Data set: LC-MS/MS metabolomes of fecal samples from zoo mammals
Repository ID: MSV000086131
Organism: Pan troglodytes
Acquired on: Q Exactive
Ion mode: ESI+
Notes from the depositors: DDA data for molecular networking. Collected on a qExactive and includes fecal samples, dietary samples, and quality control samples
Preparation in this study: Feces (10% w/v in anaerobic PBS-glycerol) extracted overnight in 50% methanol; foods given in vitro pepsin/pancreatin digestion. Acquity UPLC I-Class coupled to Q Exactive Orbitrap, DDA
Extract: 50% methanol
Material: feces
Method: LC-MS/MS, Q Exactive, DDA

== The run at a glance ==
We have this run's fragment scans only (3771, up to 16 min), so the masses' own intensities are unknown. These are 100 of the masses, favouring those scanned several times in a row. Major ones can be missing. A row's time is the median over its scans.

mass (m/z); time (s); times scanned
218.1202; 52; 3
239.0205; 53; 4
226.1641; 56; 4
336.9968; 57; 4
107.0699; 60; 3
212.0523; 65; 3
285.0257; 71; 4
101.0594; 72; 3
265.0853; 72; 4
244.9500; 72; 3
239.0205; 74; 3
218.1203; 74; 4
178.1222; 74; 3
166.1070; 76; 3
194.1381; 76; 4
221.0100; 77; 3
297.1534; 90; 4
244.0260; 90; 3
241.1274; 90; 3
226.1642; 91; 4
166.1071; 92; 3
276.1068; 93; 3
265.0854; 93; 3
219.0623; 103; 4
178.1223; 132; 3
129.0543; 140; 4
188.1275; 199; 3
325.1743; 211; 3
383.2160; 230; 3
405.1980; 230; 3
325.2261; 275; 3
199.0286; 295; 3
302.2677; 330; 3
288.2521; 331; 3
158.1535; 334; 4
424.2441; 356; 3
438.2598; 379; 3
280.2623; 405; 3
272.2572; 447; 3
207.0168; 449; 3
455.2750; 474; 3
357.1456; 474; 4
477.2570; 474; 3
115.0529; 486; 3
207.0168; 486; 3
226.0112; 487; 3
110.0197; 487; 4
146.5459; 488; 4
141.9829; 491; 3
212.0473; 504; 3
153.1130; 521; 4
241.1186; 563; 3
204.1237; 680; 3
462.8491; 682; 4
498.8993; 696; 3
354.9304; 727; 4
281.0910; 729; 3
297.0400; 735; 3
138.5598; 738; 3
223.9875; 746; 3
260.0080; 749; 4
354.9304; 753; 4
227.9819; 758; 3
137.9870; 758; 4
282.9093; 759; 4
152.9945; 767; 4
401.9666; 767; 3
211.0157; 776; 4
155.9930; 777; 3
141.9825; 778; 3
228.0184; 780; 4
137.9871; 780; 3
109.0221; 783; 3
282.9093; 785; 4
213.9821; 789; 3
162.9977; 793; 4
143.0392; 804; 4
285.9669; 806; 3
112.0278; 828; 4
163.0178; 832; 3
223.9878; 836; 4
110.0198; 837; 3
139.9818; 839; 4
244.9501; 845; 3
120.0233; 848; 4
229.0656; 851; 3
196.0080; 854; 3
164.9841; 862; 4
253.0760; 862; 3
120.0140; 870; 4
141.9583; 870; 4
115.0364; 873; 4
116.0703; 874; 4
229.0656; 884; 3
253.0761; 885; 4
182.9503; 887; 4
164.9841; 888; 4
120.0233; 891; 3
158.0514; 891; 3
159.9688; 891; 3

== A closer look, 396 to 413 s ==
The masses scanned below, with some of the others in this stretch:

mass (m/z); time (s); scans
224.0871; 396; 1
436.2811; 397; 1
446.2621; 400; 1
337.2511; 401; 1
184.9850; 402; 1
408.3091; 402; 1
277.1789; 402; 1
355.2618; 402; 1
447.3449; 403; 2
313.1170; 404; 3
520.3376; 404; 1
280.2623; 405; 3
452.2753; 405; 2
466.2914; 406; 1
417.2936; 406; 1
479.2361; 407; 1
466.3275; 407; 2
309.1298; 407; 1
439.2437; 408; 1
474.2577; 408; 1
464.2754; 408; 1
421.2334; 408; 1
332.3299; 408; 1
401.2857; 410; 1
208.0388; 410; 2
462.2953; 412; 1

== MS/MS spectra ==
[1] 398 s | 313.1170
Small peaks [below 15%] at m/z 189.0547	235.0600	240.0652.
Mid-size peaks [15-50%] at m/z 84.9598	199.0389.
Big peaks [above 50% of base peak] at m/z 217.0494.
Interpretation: Level 4: C17H16N2O4 | [M+H]+.
Annotated peaks: 199.0389: C12H7O3+ (C5H10N2O lost); 217.0494: C12H9O4+ (C5H8N2 lost); 240.0652: C14H10NO3+ (C3H7NO lost)

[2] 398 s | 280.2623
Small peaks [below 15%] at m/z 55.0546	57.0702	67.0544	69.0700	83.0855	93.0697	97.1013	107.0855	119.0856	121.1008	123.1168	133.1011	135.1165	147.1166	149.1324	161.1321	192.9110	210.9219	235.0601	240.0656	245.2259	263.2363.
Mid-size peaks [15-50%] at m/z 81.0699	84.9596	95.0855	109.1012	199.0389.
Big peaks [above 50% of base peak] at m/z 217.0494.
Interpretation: Best ion formula, uncertain: C18H34NO+. Another ion of the same compound would help confirm this. Some main peaks are unassigned, so the spectrum may be mixed.

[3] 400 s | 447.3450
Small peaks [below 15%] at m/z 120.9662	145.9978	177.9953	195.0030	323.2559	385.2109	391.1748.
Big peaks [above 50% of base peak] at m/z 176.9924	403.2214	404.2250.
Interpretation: The ion is C28H47O4+. This scan alone may not settle the call. Some main peaks are unassigned, so the spectrum may be mixed.

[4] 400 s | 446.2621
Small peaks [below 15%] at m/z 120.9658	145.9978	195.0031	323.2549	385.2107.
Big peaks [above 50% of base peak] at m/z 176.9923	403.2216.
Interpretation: Tentatively the lipid LPE O-15:1 (C20H42NO6P, [M+Na]+). Estimated probability 0.82.
Annotated peaks: 145.9978: C2H6NNaO3P+; 176.9923: C3H7NaO5P+; 195.0031: C3H9NaO6P+; 323.2549: C18H36NaO3+ (C2H6NO3P lost); 385.2107: C18H35NaO5P+ (C2H7NO lost); 403.2216: C18H37NaO6P+ (C2H5N lost)

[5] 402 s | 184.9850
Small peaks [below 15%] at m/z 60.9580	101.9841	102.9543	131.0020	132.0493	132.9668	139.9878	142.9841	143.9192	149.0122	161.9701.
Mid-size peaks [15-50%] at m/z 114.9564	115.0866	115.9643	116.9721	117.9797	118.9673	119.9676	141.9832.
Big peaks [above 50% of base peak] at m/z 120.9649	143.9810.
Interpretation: Likely inorganic or metal-containing ion. Estimated probability 0.80.

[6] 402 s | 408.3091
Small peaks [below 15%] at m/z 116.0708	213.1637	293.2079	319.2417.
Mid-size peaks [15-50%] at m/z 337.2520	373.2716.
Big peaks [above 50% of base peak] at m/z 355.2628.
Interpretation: The ion is C24H42NO4+. Estimated probability 1.00. Likely class: Steroids and steroid derivatives.
Annotated peaks: 213.1637: C16H21+; 319.2417: C24H31+; 337.2520: C24H33O+; 355.2628: C24H35O2+ (2 H2O + NH3 lost)

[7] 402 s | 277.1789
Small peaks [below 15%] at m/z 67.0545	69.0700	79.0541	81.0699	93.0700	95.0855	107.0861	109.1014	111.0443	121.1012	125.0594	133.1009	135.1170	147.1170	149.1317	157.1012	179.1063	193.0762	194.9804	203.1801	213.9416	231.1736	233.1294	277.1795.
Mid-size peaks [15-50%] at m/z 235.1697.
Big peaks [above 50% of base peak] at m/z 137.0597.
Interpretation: The ion is C17H25O3+. This scan alone may not settle the call. Estimated probability 0.94.
Annotated peaks: 67.0545: C5H7+; 69.0700: C5H9+; 81.0699: C6H9+ (C11H16O3 lost); 93.0700: C7H9+ (C10H16O3 lost); 95.0855: C7H11+ (C10H14O3 lost); 107.0861: C8H11+ (C9H14O3 lost); 109.1014: C8H13+ (C9H12O3 lost); 111.0443: C6H7O2+ (C11H18O lost); 121.1012: C9H13+ (C8H12O3 lost); 135.1170: C10H15+ (C7H10O3 lost); 137.0597: C8H9O2+ (C9H16O lost); 231.1736: C16H23O+ (CH2O2 lost); 235.1697: C15H23O2+ (C2H2O lost); 277.1795: C17H25O3+ precursor

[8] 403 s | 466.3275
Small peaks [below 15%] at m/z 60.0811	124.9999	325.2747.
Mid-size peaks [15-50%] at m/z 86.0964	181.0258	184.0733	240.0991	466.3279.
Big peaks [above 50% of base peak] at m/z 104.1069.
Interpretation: Lipid LPC O-15:1 (C23H48NO6P, [M+H]+); chains and positions are not fixed. Estimated probability 0.97.
Annotated peaks: 60.0811: C3H10N+; 86.0964: C5H12N+; 104.1069: C5H14NO+; 124.9999: C2H6O4P+; 181.0258: C5H10O5P+; 184.0733: C5H15NO4P+; 240.0991: C8H19NO5P+; 325.2747: C20H37O3+; 466.3279: C23H49NO6P+ precursor

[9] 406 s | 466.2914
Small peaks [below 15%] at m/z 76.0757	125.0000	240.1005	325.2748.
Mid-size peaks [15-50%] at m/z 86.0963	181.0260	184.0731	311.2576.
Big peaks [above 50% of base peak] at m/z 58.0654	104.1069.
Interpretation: The ion is C22H45NO7P+. Estimated probability 1.00. Likely class: Glycerophospholipids.
Annotated peaks: 58.0654: C3H8N+; 86.0963: C5H12N+; 104.1069: C5H14NO+; 125.0000: C2H6O4P+; 181.0260: C5H10O5P+; 184.0731: C5H15NO4P+; 311.2576: C19H35O3+ (C3H10NO4P lost)

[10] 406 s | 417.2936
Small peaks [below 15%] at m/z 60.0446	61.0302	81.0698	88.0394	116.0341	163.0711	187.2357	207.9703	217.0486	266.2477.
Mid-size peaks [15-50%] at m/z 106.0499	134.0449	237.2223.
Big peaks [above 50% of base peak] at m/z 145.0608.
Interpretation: C21H41N2O6+; most likely C21H40N2O6 as [M+H]+. No structure assigned. Estimated probability 0.90. Likely class: Carboxylic acids and derivatives.
Annotated peaks: 60.0446: C2H6NO+; 88.0394: C3H6NO2+; 106.0499: C3H8NO3+; 116.0341: C4H6NO3+; 134.0449: C4H8NO4+; 145.0608: C5H9N2O3+; 266.2477: C17H32NO+ (C4H9NO5 lost)
Structure candidates for C21H40N2O6 [M+H]+, most likely first: CCCCCCCCCCCCCC(O)CC(=O)NCC(=O)NC(CO)C(=O)O (in silico): 14%; CC(C)CCCCCCCCCCC(O)CC(=O)NCC(=O)NC(CO)C(=O)O (in silico): 6%; other: 80%

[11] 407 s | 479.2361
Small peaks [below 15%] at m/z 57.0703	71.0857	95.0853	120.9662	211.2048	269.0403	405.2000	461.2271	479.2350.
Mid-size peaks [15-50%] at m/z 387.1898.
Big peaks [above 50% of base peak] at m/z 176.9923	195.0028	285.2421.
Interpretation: Lipid LPG 14:0 (C20H41O9P, [M+Na]+); chains and positions are not fixed. Estimated probability 0.90.
Annotated peaks: 71.0857: C5H11+; 95.0853: C7H11+; 176.9923: C3H7NaO5P+; 195.0028: C3H9NaO6P+; 269.0403: C6H15NaO8P+; 285.2421: C17H33O3+ (C3H8NaO6P lost); 387.1898: C17H33NaO6P+ (C3H8O3 lost); 405.2000: C17H35NaO7P+ (C3H6O2 lost); 479.2350: C20H41NaO9P+ precursor

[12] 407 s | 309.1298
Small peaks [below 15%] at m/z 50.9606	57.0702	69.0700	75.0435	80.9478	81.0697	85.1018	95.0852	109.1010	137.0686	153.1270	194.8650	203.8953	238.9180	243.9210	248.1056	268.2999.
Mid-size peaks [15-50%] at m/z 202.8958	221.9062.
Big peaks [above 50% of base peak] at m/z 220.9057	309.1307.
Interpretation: Best ion formula, uncertain: C12H17N6O4+. This spectrum alone may not be enough to confirm it. Some main peaks are unassigned, so the spectrum may be mixed.

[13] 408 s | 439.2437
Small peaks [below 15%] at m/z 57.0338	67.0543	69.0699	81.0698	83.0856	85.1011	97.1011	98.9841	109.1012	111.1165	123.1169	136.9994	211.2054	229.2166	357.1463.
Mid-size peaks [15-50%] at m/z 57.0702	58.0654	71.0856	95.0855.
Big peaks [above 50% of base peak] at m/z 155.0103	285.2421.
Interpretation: The ion is C20H40O8P+. Estimated probability 0.97. Likely class: Glycerophospholipids.
Annotated peaks: 57.0338: C3H5O+; 57.0702: C4H9+; 67.0543: C5H7+; 69.0699: C5H9+; 71.0856: C5H11+; 81.0698: C6H9+; 83.0856: C6H11+; 85.1011: C6H13+; 95.0855: C7H11+; 97.1011: C7H13+; 98.9841: H4O4P+; 109.1012: C8H13+; 111.1165: C8H15+; 123.1169: C9H15+; 136.9994: C3H6O4P+; 155.0103: C3H8O5P+; 211.2054: C14H27O+; 285.2421: C17H33O3+ (C3H7O5P lost)

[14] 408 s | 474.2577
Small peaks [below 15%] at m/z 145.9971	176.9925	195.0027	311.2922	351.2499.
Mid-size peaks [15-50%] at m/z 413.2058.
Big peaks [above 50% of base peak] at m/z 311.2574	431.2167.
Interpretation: Tentatively the lipid LPE 16:1 (C21H42NO7P, [M+Na]+). Estimated probability 0.51.
Annotated peaks: 145.9971: C2H6NNaO3P+; 176.9925: C3H7NaO5P+; 195.0027: C3H9NaO6P+; 311.2574: C19H35O3+ (C2H7NNaO4P lost); 351.2499: C19H36NaO4+ (C2H6NO3P lost); 413.2058: C19H35NaO6P+ (C2H7NO lost); 431.2167: C19H37NaO7P+ (C2H5N lost)

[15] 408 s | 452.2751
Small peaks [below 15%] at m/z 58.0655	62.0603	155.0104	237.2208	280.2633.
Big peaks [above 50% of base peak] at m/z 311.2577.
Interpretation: Appears at about the same time as scan 14, and the two masses fit one molecule, C21H42NO7P, as [M+Na]+ there and [M+H]+ here. Lipid: LPE 16:1 (C21H42NO7P, [M+H]+).
Annotated peaks: 62.0603: C2H8NO+; 237.2208: C16H29O+; 280.2633: C18H34NO+ (C3H9O6P lost); 311.2577: C19H35O3+ (C2H8NO4P lost)

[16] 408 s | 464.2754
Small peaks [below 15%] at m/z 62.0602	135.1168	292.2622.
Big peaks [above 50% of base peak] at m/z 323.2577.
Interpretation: Fragments are those of a lysophosphatidylethanolamine. Mass fits LPE 17:2, C22H42NO7P, as [M+H]+.
Annotated peaks: 62.0602: C2H8NO+; 323.2577: C20H35O3+ (C2H8NO4P lost)

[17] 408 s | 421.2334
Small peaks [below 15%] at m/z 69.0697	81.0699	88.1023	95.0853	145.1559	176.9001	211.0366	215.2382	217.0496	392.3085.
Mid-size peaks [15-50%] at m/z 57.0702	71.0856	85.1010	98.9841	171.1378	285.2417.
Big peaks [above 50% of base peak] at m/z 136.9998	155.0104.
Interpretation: Probably LPG 14:0, C20H41O9P, as [M+H-2H2O]+. Estimated probability 0.73.
Annotated peaks: 57.0702: C4H9+; 69.0697: C5H9+; 71.0856: C5H11+; 81.0699: C6H9+; 85.1010: C6H13+; 95.0853: C7H11+; 98.9841: H4O4P+; 136.9998: C3H6O4P+; 155.0104: C3H8O5P+; 171.1378: C10H19O2+; 211.0366: C6H12O6P+; 285.2417: C17H33O3+ (C3H5O4P lost)

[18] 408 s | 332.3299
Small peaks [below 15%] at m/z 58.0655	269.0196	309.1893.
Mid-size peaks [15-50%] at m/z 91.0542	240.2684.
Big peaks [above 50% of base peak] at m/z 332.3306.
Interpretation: The ion is C23H42N+. Estimated probability 1.00. Likely class: Benzene and substituted derivatives.
Annotated peaks: 58.0655: C3H8N+; 91.0542: C7H7+; 240.2684: C16H34N+ (C7H8 lost); 332.3306: C23H42N+ precursor

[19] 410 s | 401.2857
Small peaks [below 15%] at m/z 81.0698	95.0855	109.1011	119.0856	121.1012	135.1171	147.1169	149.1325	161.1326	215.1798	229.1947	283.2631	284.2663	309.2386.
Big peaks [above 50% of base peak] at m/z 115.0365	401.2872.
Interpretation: Best ion formula, uncertain: C20H42NaO6+. Estimated probability 0.56.
Annotated peaks: 81.0698: C6H9+; 95.0855: C7H11+; 109.1011: C8H13+; 115.0365: C3H8NaO3+; 121.1012: C9H13+; 135.1171: C10H15+; 149.1325: C11H17+; 283.2631: C18H35O2+; 401.2872: C20H42NaO6+ precursor

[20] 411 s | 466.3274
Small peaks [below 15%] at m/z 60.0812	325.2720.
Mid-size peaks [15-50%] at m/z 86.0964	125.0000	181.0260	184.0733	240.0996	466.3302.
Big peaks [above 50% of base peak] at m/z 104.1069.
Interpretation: Lipid LPC O-15:1 (C23H48NO6P, [M+H]+); chains and positions are not fixed. Estimated probability 0.97.
Annotated peaks: 60.0812: C3H10N+; 86.0964: C5H12N+; 104.1069: C5H14NO+; 125.0000: C2H6O4P+; 181.0260: C5H10O5P+; 184.0733: C5H15NO4P+; 240.0996: C8H19NO5P+; 466.3302: C23H49NO6P+ precursor

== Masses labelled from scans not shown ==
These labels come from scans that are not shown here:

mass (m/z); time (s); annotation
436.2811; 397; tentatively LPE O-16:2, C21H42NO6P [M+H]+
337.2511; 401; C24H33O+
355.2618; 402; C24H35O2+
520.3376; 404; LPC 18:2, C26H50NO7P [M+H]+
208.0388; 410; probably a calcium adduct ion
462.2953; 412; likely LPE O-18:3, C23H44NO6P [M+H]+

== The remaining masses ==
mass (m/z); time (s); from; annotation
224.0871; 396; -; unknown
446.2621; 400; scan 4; tentatively LPE O-15:1, C20H42NO6P [M+Na]+
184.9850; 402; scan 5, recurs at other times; probably an inorganic or metal-containing ion (perhaps background, or a peak's tail)
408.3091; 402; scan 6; C24H42NO4+
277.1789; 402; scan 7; probably C17H25O3+
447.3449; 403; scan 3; probably C28H47O4+ (the spectrum may be mixed)
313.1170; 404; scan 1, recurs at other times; probably C17H16N2O4 [M+H]+ (perhaps background, or a peak's tail)
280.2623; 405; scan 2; tentatively C18H34NO+ (the spectrum may be mixed)
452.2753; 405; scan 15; LPE 16:1, C21H42NO7P [M+H]+
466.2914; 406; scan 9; C22H45NO7P+
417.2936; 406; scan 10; probably C21H40N2O6 [M+H]+
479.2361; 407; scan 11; LPG 14:0, C20H41O9P [M+Na]+
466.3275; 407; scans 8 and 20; LPC O-15:1, C23H48NO6P [M+H]+
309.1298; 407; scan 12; tentatively C12H17N6O4+ (the spectrum may be mixed)
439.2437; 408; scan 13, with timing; probably [M+H-H2O]+ of the molecule that gives 421.2334 (likely LPG 14:0)
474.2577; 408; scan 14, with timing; probably [M+Na]+ of the molecule that gives 452.2753 (LPE 16:1)
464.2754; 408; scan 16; LPE 17:2, C22H42NO7P [M+H]+
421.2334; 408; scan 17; likely LPG 14:0, C20H41O9P [M+H-2H2O]+
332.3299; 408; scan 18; C23H42N+
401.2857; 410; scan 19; tentatively C20H42NaO6+

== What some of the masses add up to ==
- At 405 s, 2 masses probably come from one molecule, LPE 16:1 (C21H42NO7P): 452.2753 [M+H]+ and 474.2577 [M+Na]+.
- At 408 s, 2 masses probably come from one molecule, likely LPG 14:0 (C20H41O9P): 421.2334 [M+H-2H2O]+ and 439.2437 [M+H-H2O]+.